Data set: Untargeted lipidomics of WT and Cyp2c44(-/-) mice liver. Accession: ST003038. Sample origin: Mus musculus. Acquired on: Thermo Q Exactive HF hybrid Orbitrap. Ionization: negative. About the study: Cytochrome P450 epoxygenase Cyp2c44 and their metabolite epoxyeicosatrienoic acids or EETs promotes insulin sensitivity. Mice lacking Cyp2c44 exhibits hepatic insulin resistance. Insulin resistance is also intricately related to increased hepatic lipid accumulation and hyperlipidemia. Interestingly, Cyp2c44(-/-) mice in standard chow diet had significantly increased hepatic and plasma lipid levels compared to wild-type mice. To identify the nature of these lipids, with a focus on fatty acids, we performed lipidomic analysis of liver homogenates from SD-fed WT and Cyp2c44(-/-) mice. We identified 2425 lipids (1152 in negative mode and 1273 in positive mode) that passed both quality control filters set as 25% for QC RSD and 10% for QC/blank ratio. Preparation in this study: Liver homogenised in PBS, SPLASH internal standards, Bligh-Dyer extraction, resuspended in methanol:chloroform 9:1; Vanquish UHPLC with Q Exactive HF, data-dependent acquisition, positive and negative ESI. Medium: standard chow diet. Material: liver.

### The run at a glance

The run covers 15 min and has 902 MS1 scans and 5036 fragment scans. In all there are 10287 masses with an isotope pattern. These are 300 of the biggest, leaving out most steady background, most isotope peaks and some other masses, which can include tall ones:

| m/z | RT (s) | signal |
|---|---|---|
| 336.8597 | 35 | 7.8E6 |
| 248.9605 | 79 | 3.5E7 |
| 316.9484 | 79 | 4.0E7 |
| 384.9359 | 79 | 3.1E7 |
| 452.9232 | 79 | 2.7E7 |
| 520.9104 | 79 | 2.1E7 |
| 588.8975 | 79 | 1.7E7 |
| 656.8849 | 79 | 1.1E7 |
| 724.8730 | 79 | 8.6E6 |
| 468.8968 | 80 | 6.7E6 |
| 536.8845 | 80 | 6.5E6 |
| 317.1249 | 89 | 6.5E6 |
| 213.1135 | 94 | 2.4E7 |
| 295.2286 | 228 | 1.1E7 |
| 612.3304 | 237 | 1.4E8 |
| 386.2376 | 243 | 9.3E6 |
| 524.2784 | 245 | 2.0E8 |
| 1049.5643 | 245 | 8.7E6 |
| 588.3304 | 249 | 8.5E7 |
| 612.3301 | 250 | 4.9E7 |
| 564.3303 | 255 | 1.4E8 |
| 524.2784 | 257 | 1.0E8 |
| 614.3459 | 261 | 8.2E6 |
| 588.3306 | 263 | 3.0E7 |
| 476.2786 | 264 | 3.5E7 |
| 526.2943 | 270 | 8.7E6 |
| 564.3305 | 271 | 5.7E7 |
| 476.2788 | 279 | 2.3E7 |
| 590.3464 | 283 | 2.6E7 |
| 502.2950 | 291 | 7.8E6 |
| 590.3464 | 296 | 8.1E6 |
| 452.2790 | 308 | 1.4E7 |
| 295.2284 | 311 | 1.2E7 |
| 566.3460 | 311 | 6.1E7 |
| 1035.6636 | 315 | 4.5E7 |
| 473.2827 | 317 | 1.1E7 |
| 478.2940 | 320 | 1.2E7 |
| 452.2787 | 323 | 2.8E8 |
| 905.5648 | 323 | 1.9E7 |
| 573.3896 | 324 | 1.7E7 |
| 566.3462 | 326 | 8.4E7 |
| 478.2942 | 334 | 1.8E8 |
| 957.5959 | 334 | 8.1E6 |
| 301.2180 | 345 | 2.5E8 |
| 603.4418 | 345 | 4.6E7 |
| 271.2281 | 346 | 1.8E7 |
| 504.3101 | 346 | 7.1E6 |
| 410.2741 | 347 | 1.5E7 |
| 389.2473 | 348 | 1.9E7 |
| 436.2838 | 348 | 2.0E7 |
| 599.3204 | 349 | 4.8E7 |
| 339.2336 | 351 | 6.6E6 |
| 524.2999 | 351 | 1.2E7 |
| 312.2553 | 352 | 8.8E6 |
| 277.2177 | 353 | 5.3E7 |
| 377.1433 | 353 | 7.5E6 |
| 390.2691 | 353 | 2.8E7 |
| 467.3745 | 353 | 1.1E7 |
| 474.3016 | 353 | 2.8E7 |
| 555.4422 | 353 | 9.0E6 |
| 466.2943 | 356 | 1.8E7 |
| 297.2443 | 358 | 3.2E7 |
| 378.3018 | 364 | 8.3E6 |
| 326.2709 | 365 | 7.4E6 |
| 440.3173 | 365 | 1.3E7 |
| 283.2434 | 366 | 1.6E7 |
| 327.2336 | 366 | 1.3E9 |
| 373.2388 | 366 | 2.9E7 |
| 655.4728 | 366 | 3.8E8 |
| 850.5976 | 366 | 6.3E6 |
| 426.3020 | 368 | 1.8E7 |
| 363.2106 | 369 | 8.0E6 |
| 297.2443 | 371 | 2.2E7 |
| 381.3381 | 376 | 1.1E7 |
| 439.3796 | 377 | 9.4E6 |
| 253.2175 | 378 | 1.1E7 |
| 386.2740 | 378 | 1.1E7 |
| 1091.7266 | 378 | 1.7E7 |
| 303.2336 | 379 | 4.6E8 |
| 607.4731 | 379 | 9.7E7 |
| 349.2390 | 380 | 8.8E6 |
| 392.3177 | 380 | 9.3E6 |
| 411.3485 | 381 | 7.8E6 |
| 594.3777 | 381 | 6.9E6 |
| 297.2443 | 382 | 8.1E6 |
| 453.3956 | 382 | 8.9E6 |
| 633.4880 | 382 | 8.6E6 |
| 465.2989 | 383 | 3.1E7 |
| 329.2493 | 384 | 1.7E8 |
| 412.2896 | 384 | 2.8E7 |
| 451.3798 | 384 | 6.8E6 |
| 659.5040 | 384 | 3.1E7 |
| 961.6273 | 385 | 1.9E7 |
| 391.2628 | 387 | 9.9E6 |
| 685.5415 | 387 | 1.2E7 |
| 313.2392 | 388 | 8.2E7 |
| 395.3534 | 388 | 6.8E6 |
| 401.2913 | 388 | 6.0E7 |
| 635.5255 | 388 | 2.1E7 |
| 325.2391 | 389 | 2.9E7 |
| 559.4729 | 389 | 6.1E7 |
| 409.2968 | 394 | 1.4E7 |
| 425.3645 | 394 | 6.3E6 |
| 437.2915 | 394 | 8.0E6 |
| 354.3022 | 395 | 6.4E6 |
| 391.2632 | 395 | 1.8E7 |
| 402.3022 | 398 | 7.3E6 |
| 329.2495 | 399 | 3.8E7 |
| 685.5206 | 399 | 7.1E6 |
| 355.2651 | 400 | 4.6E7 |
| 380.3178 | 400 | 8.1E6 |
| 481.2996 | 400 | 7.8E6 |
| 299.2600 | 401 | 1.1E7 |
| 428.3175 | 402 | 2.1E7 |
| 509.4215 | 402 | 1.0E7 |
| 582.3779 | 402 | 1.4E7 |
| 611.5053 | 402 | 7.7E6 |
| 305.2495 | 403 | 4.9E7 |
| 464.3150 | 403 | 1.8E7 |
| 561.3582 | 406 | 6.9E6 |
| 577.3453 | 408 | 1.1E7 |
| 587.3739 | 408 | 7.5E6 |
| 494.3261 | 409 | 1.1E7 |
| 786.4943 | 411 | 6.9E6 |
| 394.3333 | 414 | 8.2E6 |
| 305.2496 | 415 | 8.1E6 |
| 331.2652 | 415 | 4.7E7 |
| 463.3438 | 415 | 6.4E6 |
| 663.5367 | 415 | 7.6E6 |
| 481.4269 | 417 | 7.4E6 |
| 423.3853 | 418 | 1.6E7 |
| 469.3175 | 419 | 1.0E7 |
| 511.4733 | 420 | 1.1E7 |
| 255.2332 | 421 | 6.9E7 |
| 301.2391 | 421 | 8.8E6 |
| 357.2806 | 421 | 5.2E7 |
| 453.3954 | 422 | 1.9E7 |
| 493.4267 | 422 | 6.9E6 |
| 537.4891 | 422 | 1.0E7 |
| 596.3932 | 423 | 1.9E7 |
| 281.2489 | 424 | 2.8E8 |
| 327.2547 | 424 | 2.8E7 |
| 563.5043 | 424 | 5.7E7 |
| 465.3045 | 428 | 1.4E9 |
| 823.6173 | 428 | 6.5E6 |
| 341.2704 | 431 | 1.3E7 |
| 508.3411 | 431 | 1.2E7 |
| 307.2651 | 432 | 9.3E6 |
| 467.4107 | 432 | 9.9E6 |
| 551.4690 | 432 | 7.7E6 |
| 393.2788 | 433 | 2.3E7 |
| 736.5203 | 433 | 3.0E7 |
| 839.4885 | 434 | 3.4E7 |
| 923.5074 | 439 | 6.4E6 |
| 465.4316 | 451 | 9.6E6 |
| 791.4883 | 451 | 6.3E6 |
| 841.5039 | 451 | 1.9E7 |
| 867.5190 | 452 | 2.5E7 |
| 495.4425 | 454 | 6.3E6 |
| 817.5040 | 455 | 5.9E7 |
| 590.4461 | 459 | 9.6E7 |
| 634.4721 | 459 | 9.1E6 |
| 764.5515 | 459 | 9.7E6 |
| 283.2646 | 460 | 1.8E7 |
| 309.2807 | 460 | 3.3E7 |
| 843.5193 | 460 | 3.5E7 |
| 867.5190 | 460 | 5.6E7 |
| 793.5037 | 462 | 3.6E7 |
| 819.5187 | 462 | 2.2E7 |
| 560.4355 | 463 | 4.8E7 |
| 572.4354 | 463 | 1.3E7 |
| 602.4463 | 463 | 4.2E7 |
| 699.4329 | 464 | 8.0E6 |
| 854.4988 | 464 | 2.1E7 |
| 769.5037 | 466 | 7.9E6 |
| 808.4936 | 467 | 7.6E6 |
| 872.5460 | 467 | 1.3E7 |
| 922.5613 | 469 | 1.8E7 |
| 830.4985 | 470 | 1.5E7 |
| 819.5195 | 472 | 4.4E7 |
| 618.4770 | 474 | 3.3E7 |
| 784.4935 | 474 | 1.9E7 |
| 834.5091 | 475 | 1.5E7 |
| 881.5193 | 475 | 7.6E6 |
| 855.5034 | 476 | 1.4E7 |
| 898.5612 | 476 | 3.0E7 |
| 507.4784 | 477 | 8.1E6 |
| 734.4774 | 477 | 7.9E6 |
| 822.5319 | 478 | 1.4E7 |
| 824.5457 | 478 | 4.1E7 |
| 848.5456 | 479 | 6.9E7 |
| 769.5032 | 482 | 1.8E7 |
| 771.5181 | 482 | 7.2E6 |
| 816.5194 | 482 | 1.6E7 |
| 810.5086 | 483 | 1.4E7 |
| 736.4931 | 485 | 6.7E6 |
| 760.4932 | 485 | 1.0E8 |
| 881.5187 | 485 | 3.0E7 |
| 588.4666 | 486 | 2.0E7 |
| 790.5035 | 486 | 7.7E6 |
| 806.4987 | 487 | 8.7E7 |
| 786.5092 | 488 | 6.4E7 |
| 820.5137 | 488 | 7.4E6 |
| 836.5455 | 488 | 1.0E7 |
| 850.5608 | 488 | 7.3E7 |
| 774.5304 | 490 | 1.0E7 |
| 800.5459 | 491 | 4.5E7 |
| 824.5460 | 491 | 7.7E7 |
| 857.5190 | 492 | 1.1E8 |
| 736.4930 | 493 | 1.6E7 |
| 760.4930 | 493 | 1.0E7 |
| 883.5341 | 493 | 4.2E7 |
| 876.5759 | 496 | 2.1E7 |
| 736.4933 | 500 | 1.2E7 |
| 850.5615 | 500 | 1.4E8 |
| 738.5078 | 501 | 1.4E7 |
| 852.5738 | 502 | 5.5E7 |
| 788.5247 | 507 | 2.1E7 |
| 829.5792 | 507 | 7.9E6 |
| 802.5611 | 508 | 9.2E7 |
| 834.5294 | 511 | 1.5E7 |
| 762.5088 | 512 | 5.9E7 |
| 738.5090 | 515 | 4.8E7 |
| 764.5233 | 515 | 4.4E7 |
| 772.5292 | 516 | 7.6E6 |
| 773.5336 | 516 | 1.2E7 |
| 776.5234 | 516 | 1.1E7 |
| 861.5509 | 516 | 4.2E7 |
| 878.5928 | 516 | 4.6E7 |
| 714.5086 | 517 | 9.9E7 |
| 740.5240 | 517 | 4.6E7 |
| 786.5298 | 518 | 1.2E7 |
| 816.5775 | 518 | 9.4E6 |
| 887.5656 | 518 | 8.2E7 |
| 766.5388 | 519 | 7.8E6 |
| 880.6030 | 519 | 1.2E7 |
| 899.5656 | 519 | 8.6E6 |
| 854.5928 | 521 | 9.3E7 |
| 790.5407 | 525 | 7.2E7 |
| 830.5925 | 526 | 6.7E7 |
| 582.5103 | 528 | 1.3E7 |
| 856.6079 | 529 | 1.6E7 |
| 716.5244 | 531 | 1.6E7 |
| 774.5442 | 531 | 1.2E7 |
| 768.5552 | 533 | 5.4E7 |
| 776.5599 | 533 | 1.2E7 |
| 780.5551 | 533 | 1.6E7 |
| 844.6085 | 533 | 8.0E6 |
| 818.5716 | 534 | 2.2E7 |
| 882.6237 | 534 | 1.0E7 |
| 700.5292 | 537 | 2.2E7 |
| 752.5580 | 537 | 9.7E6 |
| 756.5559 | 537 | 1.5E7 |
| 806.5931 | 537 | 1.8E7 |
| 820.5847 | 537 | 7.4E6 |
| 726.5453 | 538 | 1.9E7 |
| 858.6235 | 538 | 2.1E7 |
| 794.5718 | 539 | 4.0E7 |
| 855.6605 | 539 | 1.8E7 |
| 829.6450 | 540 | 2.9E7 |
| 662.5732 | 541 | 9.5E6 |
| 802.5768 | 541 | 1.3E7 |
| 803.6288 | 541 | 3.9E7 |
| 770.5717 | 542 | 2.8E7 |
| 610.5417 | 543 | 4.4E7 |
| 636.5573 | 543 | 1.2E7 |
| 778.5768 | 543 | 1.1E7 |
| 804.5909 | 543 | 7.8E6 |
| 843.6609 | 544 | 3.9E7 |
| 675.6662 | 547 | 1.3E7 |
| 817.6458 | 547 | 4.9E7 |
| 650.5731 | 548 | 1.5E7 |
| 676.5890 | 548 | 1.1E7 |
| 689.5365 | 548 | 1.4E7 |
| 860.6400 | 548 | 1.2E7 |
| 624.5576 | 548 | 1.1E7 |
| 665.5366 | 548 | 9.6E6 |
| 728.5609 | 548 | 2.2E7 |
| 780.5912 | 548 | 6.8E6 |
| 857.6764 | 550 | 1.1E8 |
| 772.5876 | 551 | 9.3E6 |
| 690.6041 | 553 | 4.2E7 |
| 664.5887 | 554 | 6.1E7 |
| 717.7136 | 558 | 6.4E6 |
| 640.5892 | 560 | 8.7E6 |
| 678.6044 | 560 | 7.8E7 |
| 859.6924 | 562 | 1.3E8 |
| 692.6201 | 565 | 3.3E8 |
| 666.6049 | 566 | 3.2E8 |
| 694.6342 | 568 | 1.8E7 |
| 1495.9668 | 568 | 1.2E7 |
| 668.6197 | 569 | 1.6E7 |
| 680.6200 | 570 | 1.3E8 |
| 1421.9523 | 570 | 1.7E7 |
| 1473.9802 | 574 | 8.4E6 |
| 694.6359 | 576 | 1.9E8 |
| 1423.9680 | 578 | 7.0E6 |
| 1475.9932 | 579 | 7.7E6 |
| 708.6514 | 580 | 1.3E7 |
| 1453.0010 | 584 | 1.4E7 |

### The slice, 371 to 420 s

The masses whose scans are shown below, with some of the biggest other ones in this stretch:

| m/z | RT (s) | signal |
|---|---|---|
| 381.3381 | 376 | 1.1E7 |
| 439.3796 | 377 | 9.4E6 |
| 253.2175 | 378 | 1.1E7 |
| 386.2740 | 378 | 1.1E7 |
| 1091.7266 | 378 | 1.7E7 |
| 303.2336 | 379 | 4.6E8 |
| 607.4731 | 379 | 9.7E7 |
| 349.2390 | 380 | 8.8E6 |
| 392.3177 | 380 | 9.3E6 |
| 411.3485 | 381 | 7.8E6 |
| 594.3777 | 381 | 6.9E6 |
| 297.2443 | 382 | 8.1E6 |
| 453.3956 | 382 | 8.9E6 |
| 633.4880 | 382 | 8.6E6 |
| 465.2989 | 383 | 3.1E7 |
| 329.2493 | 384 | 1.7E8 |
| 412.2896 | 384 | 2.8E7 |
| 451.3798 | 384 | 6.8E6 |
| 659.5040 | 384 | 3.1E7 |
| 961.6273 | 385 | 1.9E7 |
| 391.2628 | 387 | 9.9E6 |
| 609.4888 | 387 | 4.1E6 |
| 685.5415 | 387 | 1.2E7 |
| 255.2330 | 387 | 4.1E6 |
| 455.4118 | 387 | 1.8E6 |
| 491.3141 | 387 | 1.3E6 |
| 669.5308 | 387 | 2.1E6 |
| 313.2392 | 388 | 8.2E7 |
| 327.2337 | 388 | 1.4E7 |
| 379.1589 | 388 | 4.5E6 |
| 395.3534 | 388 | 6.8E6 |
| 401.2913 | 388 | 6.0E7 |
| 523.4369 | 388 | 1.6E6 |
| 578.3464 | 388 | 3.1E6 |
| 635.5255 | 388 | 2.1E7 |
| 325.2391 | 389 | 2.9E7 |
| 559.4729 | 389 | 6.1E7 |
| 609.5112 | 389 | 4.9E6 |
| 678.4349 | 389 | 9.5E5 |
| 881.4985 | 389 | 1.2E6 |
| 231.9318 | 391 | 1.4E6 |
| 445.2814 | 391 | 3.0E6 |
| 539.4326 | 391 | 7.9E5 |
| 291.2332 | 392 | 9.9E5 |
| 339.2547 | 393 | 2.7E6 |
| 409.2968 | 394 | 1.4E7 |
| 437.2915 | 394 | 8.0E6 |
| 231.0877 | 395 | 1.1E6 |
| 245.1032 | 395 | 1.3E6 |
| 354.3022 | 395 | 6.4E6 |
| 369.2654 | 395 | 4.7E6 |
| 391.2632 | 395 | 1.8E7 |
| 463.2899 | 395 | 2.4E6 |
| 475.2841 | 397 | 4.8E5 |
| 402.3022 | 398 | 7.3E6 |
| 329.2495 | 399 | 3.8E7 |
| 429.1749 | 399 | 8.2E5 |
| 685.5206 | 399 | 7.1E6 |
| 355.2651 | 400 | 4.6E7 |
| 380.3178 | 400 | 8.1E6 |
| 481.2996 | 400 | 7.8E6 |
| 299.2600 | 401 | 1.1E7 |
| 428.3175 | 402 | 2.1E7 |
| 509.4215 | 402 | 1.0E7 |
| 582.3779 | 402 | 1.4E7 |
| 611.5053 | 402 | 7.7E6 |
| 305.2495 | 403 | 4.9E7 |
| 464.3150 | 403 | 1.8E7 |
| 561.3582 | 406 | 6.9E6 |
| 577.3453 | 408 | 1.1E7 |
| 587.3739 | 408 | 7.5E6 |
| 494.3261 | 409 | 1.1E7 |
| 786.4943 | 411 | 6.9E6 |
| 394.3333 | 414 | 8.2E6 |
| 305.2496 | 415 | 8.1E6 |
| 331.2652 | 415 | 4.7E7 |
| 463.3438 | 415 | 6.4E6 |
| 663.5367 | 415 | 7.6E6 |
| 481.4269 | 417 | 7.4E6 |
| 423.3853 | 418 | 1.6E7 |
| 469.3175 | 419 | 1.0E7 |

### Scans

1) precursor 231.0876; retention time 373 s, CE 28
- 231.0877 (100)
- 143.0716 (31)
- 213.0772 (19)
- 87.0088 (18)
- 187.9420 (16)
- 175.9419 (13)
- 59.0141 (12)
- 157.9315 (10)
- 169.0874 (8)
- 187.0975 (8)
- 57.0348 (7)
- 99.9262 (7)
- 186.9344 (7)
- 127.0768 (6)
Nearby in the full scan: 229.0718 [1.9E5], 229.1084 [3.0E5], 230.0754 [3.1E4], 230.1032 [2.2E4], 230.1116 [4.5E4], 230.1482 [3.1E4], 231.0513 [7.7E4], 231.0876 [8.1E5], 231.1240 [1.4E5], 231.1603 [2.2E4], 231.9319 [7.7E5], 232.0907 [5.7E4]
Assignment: Ion formula C10H15O6-; adduct and structure open. (p = 0.99).
Fragment ions:
- 231.0877: C10H15O6- (precursor)
- 213.0772: C10H13O5-
- 187.0975: C9H15O4-
- 169.0874: C9H13O3-
- 143.0716: C7H11O3-
- 127.0768: C7H11O2-
- 87.0088: C3H3O3-
- 59.0141: C2H3O2-
- 57.0348: C3H5O-

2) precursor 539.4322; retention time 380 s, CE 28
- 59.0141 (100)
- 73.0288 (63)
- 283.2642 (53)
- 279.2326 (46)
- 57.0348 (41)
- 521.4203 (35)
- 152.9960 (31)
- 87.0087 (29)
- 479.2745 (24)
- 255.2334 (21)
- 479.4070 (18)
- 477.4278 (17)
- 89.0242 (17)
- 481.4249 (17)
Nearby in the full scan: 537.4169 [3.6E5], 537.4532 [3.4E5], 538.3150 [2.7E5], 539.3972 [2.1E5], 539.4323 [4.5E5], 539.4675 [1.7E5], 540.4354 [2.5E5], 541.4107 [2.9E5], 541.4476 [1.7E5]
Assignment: Ion formula C32H59O6-; adduct and structure open. (p = 0.93).
Fragment ions:
- 521.4203: C32H57O5-
- 481.4249: C30H57O4-
- 283.2642: C18H35O2-
- 279.2326: C18H31O2-
- 255.2334: C16H31O2-
- 89.0242: C3H5O3-
- 87.0087: C3H3O3-
- 73.0288: C3H5O2-
- 59.0141: C2H3O2-
- 57.0348: C3H5O-

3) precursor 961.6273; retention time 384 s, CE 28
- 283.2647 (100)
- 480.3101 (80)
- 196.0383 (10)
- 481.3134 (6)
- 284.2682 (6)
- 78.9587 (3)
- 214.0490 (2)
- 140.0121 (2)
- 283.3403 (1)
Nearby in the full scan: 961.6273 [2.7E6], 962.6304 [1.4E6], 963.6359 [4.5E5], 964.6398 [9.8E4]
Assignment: Ion formula C46H95N2O14P2-; adduct and structure open. (p = 0.91). Likely class: Glycerophospholipids.
Fragment ions:
- 480.3101: C23H47NO7P-
- 283.2647: C18H35O2-
- 196.0383: C5H11NO5P-

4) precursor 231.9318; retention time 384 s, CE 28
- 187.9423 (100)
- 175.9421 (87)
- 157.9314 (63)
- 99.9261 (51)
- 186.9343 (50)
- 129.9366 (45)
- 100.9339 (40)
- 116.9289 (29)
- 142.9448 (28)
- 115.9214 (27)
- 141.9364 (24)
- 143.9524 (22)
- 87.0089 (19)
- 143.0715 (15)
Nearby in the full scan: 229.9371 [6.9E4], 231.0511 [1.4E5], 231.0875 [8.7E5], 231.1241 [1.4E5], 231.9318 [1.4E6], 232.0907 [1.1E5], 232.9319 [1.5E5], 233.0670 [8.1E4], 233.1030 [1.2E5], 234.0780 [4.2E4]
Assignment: Reads as inorganic or metal-containing ion. (p = 0.80)

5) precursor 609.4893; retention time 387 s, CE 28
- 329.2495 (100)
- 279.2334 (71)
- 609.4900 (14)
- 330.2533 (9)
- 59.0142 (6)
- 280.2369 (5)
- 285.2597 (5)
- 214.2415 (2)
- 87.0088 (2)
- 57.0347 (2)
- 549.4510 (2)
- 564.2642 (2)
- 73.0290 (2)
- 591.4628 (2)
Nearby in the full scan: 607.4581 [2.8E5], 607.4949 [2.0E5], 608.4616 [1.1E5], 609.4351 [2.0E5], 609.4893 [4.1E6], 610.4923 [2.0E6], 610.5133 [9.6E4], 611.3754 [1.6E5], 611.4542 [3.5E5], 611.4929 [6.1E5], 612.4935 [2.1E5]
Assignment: Ion formula C40H65O4-; adduct and structure open. (p = 0.97). Likely class: Fatty Acyls.
Fragment ions:
- 609.4900: C40H65O4- (precursor)
- 329.2495: C22H33O2-
- 285.2597: C21H33-
- 279.2334: C18H31O2-
- 59.0142: C2H3O2-

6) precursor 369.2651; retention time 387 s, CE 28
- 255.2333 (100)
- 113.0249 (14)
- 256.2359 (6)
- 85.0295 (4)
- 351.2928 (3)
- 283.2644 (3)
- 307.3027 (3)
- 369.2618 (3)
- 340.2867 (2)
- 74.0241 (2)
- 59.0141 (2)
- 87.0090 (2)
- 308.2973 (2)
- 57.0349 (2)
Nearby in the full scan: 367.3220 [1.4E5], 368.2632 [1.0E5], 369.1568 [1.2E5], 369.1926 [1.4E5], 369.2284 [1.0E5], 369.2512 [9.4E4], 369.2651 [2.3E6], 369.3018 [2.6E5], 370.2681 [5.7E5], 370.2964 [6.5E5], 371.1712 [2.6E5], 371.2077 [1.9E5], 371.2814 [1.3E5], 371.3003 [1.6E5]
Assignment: Ion formula C21H37O5-; adduct and structure open. (p = 1.00). Likely class: Fatty Acyls.
Fragment ions:
- 369.2618: C21H37O5- (precursor)
- 255.2333: C16H31O2-
- 113.0249: C5H5O3-

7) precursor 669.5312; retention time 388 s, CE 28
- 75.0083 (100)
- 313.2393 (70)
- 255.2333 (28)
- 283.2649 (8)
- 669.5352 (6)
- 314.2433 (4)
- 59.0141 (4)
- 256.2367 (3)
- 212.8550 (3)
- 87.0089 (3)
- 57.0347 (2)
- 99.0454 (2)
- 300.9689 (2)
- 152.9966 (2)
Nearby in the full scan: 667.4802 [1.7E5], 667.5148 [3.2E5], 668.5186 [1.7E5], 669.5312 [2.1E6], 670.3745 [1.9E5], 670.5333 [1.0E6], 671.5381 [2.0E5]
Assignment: Formula only (level 4): ion C39H73O8-; adduct uncertain.
Fragment ions:
- 669.5352: C39H73O8- (precursor)
- 313.2393: C18H33O4-
- 283.2649: C18H35O2-
- 255.2333: C16H31O2-
- 75.0083: C2H3O3-

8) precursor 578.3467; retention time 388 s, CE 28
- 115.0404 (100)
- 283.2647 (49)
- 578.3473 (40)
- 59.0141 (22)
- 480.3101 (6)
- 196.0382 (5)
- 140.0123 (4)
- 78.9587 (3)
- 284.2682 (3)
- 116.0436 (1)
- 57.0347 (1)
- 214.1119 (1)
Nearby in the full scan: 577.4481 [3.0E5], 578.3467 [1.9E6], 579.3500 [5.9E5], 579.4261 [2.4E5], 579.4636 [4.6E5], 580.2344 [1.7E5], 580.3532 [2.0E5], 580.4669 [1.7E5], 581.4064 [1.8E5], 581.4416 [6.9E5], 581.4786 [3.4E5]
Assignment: Ion formula C28H53NO9P-; adduct and structure open. (p = 1.00). Likely class: Glycerophospholipids.
Fragment ions:
- 578.3473: C28H53NO9P- (precursor)
- 480.3101: C23H47NO7P-
- 283.2647: C18H35O2-
- 196.0382: C5H11NO5P-
- 140.0123: C2H7NO4P-
- 115.0404: C5H7O3-
- 59.0141: C2H3O2-

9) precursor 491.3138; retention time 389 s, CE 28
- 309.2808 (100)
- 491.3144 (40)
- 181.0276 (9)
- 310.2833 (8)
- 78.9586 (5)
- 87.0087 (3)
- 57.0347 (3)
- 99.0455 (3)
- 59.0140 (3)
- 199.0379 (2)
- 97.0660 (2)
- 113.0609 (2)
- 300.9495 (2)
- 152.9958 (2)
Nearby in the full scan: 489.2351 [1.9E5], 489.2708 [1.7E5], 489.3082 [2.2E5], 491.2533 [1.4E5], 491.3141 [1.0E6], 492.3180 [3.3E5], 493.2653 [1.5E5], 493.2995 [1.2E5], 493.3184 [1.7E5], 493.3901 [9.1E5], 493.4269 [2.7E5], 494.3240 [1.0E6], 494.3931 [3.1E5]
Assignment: Likely formula C25H49O7P ([M-H]-, ion C25H48O7P-). (p = 0.89).
Fragment ions:
- 491.3144: C25H48O7P- (precursor)
- 309.2808: C20H37O2-
- 181.0276: C5H10O5P-
- 78.9586: O3P-
Ranked candidates for C25H49O7P [M-H]-:
- CCCCCCCCC=CCCCCCCCCCC(=O)OCC(O)COP(=O)(O)OCC (in silico) 0.12
- CCOP(=O)(O)OCC(O)COC(=O)C=C(C)CCCC(C)CCCC(C)CCCC(C)C (in silico) 0.04
- other 0.84

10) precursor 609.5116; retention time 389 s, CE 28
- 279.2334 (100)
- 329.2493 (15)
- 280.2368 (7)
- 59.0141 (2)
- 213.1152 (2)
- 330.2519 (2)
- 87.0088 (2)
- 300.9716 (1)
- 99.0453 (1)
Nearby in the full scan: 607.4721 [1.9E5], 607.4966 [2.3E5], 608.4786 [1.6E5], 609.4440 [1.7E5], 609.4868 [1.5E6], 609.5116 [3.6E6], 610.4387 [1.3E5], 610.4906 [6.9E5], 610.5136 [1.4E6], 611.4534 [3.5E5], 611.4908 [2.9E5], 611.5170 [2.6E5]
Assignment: Precursor ion composition C37H69O6-; no structure assigned.
Fragment ions:
- 329.2493: C22H33O2-
- 279.2334: C18H31O2-

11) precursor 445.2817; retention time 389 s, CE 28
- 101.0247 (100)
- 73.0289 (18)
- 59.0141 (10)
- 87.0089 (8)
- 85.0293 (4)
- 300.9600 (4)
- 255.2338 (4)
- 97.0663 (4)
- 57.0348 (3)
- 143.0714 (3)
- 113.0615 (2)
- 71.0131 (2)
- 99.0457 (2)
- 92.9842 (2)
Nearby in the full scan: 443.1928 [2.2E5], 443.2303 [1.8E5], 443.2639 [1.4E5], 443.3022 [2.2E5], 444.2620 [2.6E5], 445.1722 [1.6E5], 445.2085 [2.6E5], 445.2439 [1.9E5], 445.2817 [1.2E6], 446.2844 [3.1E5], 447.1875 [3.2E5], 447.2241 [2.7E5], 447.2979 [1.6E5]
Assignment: Ion formula probably C23H41O8-. (p = 0.51).
Fragment ions:
- 101.0247: C4H5O3-
- 87.0089: C3H3O3-
- 85.0293: C4H5O2-
- 73.0289: C3H5O2-
- 59.0141: C2H3O2-

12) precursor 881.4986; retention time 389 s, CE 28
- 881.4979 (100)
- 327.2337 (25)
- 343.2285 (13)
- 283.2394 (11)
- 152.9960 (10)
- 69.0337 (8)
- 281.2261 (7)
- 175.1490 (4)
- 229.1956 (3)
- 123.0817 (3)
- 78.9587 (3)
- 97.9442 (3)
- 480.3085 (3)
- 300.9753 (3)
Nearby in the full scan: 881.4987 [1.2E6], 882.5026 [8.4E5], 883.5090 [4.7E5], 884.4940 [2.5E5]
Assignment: Ion formula probably C50H74O11P-.
Fragment ions:
- 881.4979: C50H74O11P- (precursor)
- 480.3085: C27H44O7-•
- 343.2285: C22H31O3-
- 327.2337: C22H31O2-
- 300.9753: C10H6O9P-
- 281.2261: C14H34O3P-
- 229.1956: C17H25-
- 175.1490: C13H19-
- 152.9960: C3H6O5P-
- 123.0817: C8H11O-
- 78.9587: O3P-
- 69.0337: C4H5O-

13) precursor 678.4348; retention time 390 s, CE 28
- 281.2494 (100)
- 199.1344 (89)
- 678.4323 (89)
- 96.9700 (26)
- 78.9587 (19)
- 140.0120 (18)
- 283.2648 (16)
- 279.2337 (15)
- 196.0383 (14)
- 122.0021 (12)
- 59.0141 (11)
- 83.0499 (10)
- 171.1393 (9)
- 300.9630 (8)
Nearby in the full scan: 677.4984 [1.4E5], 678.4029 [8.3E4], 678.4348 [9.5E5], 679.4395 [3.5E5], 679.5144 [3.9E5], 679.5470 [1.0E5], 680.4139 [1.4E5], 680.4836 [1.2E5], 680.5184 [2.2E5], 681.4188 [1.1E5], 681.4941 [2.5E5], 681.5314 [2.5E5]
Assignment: Formula only (level 4): C34H66NO10P, [M-H]-.
Fragment ions:
- 678.4323: C34H65NO10P- (precursor)
- 283.2648: C18H35O2-
- 281.2494: C18H33O2-
- 279.2337: C18H31O2-
- 199.1344: C11H19O3-
- 196.0383: C5H11NO5P-
- 171.1393: C10H19O2-
- 140.0120: C2H7NO4P-
- 122.0021: C2H5NO3P-
- 96.9700: H2O4P-
- 83.0499: C5H7O-
- 78.9587: O3P-
- 59.0141: C2H3O2-

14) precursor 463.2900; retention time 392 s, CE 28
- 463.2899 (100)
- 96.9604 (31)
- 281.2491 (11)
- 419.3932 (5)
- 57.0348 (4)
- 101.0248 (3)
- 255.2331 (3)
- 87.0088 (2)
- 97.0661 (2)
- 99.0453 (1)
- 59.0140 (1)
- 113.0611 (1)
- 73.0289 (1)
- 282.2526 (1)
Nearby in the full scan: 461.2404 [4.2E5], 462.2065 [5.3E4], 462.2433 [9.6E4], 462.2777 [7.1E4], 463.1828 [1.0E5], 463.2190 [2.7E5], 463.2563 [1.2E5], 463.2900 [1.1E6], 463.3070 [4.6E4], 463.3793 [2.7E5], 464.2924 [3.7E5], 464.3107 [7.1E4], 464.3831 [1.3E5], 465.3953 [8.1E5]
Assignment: Formula candidates: C27H43O4S-, score 0.53. Under C27H43O4S-: fragment formulas: 281.2491 C18H33O2-, 255.2331 C16H31O2-, 113.0611 C6H9O2-, 101.0248 C4H5O3-, 99.0453 C5H7O2-, 97.0661 C6H9O-, 96.9604 HO4S-, 87.0088 C3H3O3-, 59.0140 C2H3O2-, 57.0348 C3H5O-.

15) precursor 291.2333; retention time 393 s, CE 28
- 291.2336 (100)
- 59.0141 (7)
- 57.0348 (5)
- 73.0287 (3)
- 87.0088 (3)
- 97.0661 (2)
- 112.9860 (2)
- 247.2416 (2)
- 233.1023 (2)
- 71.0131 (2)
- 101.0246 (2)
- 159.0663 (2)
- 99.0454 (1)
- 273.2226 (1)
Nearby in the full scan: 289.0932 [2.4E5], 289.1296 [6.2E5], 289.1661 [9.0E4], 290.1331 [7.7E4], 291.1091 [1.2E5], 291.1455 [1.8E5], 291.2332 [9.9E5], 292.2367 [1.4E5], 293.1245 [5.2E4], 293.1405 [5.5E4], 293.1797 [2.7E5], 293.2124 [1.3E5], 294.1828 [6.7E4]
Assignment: Ion formula C19H31O2-; adduct and structure open. (p = 0.95).
Fragment ions:
- 291.2336: C19H31O2- (precursor)
- 273.2226: C19H29O-
- 99.0454: C5H7O2-
- 97.0661: C6H9O-
- 73.0287: C3H5O2-
- 71.0131: C3H3O2-
- 59.0141: C2H3O2-
- 57.0348: C3H5O-

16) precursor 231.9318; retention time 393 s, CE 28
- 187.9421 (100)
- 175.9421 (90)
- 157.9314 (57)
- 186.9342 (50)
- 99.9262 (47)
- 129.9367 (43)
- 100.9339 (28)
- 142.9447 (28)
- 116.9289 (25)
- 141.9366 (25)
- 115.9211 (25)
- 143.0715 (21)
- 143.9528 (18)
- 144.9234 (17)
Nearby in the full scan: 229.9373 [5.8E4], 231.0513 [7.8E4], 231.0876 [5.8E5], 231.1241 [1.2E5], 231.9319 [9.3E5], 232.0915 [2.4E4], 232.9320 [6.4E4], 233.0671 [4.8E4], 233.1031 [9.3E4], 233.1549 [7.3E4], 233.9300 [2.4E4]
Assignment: Reads as inorganic or metal-containing ion. (p = 0.80)

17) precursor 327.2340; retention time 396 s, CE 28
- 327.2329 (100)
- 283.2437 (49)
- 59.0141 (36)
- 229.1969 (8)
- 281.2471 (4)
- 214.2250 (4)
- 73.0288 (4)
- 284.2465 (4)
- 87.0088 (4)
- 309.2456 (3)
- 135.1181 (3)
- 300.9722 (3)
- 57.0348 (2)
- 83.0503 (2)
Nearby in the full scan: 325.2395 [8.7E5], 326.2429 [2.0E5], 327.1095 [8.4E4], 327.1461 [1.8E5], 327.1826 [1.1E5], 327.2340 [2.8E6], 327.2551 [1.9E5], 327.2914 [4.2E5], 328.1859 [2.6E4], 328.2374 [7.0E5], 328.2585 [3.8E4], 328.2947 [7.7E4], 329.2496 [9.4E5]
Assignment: Probably FA 22:6, C22H32O2, as [M-H]-. (p = 0.71).
Fragment ions:
- 327.2329: C22H31O2- (precursor)
- 283.2437: C21H31-
- 229.1969: C17H25-
- 135.1181: C10H15-
- 73.0288: C3H5O2-
- 59.0141: C2H3O2-
- 57.0348: C3H5O-

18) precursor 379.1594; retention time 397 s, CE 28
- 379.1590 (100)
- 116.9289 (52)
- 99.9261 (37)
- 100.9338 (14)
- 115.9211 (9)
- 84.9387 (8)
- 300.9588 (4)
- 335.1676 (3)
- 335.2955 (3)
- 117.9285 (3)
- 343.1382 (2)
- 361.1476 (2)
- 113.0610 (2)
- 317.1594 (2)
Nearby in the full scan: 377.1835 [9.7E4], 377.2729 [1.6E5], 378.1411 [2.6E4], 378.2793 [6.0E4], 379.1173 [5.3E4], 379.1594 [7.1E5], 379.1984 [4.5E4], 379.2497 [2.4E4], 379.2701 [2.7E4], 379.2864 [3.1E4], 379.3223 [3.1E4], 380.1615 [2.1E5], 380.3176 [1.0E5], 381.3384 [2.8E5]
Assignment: Reads as metal adduct ion. (p = 0.55)

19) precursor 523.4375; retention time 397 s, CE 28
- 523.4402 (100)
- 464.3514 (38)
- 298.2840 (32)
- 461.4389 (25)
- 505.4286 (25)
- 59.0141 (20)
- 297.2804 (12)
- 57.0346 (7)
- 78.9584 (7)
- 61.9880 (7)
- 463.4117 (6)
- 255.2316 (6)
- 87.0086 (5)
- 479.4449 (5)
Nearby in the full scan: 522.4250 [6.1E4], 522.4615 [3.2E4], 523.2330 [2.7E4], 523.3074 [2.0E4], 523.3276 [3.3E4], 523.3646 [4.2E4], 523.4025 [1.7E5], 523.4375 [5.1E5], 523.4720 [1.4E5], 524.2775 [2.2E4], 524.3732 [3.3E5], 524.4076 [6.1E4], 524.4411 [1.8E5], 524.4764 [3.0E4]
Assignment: Ion formula C32H59O5-; adduct and structure open.

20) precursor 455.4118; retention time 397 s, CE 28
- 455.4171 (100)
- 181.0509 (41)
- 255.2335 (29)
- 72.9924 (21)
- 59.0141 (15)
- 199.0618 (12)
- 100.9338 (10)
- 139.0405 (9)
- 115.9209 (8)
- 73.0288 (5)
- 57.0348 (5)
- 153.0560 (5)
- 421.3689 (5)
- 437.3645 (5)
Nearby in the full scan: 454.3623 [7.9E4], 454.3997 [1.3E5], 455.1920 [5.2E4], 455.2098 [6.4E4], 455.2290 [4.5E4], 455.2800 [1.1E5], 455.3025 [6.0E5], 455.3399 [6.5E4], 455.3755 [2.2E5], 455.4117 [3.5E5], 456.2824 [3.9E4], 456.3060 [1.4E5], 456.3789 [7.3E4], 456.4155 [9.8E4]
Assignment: Low-mass fragments fit 153.0560 C8H9O3-, 139.0405 C7H7O3-, 59.0141 C2H3O2-, 57.0348 C3H5O-. The spectrum may be mixed.

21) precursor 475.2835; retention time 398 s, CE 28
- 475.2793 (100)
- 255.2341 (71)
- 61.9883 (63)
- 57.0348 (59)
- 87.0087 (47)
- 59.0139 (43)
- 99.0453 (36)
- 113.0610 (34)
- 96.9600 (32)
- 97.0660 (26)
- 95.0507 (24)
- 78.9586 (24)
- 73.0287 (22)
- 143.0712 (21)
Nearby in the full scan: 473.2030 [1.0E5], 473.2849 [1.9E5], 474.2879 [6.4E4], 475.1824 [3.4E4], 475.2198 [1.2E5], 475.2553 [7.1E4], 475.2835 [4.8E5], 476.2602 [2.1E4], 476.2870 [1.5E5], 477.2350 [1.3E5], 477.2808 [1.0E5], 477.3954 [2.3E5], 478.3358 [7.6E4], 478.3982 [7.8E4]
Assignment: Low-mass fragments fit 113.0610 C6H9O2-, 99.0453 C5H7O2-, 97.0660 C6H9O-, 95.0507 C6H7O-, 87.0087 C3H3O3-, 59.0139 C2H3O2-, 57.0348 C3H5O-.

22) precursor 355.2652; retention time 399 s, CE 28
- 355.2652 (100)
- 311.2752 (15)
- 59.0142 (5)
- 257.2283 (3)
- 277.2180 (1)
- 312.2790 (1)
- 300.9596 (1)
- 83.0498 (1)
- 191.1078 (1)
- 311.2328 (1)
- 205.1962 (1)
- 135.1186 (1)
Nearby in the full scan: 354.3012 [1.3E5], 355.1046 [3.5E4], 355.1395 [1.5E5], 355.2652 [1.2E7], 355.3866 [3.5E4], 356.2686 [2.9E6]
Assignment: Ion formula C24H35O2-; adduct and structure open. (p = 1.00). Likely class: Fatty Acyls.
Fragment ions:
- 355.2652: C24H35O2- (precursor)
- 311.2752: C23H35-
- 277.2180: C18H29O2-
- 257.2283: C19H29-
- 83.0498: C5H7O-
- 59.0142: C2H3O2-

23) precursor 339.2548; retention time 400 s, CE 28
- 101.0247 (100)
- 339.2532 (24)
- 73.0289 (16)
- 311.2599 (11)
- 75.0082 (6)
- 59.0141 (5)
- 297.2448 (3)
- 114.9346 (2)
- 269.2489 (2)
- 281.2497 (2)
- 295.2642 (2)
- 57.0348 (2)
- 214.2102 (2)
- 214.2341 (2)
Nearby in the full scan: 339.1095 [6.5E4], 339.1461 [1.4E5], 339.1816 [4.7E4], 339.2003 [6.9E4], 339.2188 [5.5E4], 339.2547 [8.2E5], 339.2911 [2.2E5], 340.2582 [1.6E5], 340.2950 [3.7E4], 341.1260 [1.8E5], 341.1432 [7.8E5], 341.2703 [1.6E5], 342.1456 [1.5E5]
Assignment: Likely formula C20H36O4 ([M-H]-, ion C20H35O4-). (p = 0.89).
Fragment ions:
- 339.2532: C20H35O4- (precursor)
- 311.2599: C19H35O3-
- 101.0247: C4H5O3-
- 75.0082: C2H3O3-
- 73.0289: C3H5O2-
- 59.0141: C2H3O2-

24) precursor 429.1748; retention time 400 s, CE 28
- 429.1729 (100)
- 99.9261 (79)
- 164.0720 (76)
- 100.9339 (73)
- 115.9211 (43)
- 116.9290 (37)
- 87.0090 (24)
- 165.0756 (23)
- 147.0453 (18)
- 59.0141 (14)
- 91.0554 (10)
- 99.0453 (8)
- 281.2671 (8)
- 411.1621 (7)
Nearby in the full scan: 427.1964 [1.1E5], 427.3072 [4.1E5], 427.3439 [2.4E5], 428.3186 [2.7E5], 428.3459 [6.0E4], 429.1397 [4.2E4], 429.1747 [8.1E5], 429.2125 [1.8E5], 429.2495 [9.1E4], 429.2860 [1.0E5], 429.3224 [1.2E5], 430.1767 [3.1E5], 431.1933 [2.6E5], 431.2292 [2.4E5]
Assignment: Low-mass fragments fit 99.0453 C5H7O2-, 91.0554 C7H7-, 87.0090 C3H3O3-, 59.0141 C2H3O2-.

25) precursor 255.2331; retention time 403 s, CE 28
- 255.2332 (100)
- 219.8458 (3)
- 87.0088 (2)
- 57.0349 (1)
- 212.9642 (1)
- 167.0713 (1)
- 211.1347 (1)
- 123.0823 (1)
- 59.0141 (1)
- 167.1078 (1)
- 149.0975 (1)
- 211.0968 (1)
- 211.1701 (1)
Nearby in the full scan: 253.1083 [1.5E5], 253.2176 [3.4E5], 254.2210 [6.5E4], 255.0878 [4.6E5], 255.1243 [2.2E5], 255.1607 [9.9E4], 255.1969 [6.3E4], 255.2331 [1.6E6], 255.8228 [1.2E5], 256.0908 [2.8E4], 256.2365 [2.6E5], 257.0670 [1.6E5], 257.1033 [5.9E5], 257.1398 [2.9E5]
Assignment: This mass peaks at the same time as that of scan 7, whose fragments include this mass, so it may be a piece broken off in the ion source. From this scan alone: Likely formula C16H32O2 ([M-H]-, ion C16H31O2-).

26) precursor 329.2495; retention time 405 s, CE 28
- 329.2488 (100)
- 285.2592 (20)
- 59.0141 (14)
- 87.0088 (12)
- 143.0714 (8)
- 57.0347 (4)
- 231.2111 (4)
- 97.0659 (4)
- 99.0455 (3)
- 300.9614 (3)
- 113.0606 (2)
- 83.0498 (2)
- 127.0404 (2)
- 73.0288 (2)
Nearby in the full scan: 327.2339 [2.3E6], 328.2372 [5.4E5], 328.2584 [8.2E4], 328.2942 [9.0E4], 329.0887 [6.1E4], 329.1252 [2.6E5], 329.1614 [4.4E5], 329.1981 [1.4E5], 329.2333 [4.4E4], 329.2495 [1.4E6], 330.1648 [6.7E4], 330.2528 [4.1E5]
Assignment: A weak lead: FA 22:5, C22H34O2, [M-H]-. (p = 0.57).
Fragment ions:
- 329.2488: C22H33O2- (precursor)
- 285.2592: C21H33-
- 113.0606: C6H9O2-
- 99.0455: C5H7O2-
- 97.0659: C6H9O-
- 83.0498: C5H7O-
- 73.0288: C3H5O2-
- 59.0141: C2H3O2-
- 57.0347: C3H5O-

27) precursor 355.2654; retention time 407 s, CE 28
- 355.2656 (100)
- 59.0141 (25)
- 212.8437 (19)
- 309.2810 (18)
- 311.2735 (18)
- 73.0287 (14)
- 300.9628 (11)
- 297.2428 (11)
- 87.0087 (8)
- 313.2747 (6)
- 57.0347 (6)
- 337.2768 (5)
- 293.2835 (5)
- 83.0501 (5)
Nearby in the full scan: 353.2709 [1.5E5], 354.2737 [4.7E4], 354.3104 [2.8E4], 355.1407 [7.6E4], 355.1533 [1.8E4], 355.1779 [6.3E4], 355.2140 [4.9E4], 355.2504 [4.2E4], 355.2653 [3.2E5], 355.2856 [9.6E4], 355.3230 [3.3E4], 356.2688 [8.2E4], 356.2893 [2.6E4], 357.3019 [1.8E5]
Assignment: Ion formula C24H35O2-; adduct and structure open. This scan alone may not settle the call. The spectrum may be mixed.

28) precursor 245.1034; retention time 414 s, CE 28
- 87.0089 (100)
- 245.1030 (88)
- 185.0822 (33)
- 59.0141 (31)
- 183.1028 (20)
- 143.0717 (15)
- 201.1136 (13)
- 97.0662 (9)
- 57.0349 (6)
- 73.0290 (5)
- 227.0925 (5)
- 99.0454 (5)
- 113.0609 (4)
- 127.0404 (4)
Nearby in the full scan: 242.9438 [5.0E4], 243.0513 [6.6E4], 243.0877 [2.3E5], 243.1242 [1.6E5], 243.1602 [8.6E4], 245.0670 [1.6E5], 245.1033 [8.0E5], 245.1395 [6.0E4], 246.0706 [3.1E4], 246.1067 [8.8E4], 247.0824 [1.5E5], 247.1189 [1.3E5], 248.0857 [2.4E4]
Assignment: Ion formula C11H17O6-; adduct and structure open. (p = 1.00).
Fragment ions:
- 245.1030: C11H17O6- (precursor)
- 227.0925: C11H15O5-
- 201.1136: C10H17O4-
- 185.0822: C9H13O4-
- 183.1028: C10H15O3-
- 143.0717: C7H11O3-
- 113.0609: C6H9O2-
- 99.0454: C5H7O2-
- 97.0662: C6H9O-
- 87.0089: C3H3O3-
- 73.0290: C3H5O2-
- 59.0141: C2H3O2-
- 57.0349: C3H5O-

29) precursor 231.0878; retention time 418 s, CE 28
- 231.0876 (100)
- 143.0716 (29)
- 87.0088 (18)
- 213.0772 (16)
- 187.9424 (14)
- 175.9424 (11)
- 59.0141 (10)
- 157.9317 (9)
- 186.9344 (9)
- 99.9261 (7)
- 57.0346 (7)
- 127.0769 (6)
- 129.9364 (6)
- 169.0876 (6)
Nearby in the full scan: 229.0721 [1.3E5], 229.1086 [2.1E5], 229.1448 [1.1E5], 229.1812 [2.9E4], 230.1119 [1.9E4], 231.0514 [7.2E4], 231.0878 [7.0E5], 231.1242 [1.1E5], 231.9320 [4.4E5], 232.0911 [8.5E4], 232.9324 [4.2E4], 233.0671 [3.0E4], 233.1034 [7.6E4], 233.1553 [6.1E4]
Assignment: Ion formula C10H15O6-; adduct and structure open. (p = 0.99).
Fragment ions:
- 231.0876: C10H15O6- (precursor)
- 213.0772: C10H13O5-
- 169.0876: C9H13O3-
- 143.0716: C7H11O3-
- 127.0769: C7H11O2-
- 87.0088: C3H3O3-
- 59.0141: C2H3O2-
- 57.0346: C3H5O-

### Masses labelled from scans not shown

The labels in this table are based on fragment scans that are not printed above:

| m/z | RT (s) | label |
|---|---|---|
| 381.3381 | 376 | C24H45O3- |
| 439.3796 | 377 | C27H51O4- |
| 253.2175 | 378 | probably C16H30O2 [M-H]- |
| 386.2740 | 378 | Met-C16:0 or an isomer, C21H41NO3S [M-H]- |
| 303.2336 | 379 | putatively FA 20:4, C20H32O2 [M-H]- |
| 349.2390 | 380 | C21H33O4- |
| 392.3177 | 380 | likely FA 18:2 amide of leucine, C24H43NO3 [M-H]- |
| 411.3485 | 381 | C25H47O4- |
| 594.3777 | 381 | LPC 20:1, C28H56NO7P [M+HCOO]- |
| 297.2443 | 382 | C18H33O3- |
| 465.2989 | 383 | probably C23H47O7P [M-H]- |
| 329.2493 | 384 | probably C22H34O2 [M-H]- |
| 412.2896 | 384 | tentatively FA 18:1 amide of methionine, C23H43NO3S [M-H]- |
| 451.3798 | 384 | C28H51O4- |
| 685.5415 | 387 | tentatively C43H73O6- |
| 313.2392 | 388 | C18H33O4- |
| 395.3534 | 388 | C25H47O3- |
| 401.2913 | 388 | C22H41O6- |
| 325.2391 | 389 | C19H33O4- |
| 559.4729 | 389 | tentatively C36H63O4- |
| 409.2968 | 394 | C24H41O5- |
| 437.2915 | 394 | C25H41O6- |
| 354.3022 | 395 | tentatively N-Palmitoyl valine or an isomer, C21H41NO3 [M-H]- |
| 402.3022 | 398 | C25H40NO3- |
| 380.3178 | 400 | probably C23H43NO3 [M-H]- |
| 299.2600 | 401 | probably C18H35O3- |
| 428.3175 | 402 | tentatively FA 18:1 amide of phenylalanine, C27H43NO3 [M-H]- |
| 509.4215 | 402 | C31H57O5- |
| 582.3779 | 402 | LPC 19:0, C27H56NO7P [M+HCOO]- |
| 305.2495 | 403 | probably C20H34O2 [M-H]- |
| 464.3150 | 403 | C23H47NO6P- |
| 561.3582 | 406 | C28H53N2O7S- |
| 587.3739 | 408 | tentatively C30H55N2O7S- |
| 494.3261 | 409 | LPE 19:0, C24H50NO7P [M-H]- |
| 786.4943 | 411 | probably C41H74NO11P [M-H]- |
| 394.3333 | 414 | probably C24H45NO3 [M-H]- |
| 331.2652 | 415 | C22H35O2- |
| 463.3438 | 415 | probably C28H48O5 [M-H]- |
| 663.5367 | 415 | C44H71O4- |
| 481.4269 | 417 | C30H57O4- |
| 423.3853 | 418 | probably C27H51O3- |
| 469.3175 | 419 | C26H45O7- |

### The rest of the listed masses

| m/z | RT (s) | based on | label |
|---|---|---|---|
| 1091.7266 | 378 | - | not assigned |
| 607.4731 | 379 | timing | probably [2M-H]- of the molecule that gives 303.2336 (putatively FA 20:4) |
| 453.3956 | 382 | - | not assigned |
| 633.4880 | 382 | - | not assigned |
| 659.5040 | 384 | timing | probably [2M-H]- of the molecule that gives 329.2493 (C22H34O2) |
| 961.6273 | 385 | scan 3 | C46H95N2O14P2- |
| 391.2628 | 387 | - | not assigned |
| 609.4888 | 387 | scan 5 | C40H65O4- |
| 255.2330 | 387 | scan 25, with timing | C16H31O2-, probably an in-source fragment of the molecule that gives 669.5308 (C39H73O8-) |
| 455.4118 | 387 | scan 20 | not assigned |
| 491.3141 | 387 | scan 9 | probably C25H49O7P [M-H]- |
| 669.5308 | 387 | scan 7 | C39H73O8- |
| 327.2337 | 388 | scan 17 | likely FA 22:6, C22H32O2 [M-H]- |
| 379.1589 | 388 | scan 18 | probably a metal adduct ion |
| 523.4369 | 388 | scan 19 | probably C32H59O5- |
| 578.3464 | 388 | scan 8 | C28H53NO9P- |
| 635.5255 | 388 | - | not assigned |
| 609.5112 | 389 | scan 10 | C37H69O6- |
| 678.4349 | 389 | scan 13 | probably C34H66NO10P [M-H]- |
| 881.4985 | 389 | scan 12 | tentatively C50H74O11P- |
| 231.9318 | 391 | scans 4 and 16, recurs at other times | probably an inorganic or metal-containing ion (perhaps background, or a peak's tail) |
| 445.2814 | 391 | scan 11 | tentatively C23H41O8- |
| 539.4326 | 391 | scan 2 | C32H59O6- |
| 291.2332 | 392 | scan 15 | C19H31O2- |
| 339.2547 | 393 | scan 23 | probably C20H36O4 [M-H]- |
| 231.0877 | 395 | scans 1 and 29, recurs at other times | C10H15O6- (perhaps background, or a peak's tail) |
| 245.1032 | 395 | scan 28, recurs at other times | C11H17O6- (perhaps background, or a peak's tail) |
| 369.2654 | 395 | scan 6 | C21H37O5- |
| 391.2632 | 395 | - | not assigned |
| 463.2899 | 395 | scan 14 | not assigned |
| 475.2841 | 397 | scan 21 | not assigned |
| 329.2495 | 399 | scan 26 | tentatively FA 22:5, C22H34O2 [M-H]- |
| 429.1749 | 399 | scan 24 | not assigned |
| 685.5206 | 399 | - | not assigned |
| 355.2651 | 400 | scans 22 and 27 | C24H35O2- |
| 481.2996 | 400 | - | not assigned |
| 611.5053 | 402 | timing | probably [2M-H]- of the molecule that gives 305.2495 (C20H34O2) |
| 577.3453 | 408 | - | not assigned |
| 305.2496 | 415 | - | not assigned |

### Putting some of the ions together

- At 379 s, 2 masses probably come from one molecule, putatively FA 20:4 (C20H32O2): 303.2336 [M-H]- and 607.4731 [2M-H]-.
- At 384 s, 2 masses probably come from one molecule, C22H34O2: 329.2493 [M-H]- and 659.5040 [2M-H]-.
- At 403 s, 2 masses probably come from one molecule, C20H34O2: 305.2495 [M-H]- and 611.5053 [2M-H]-.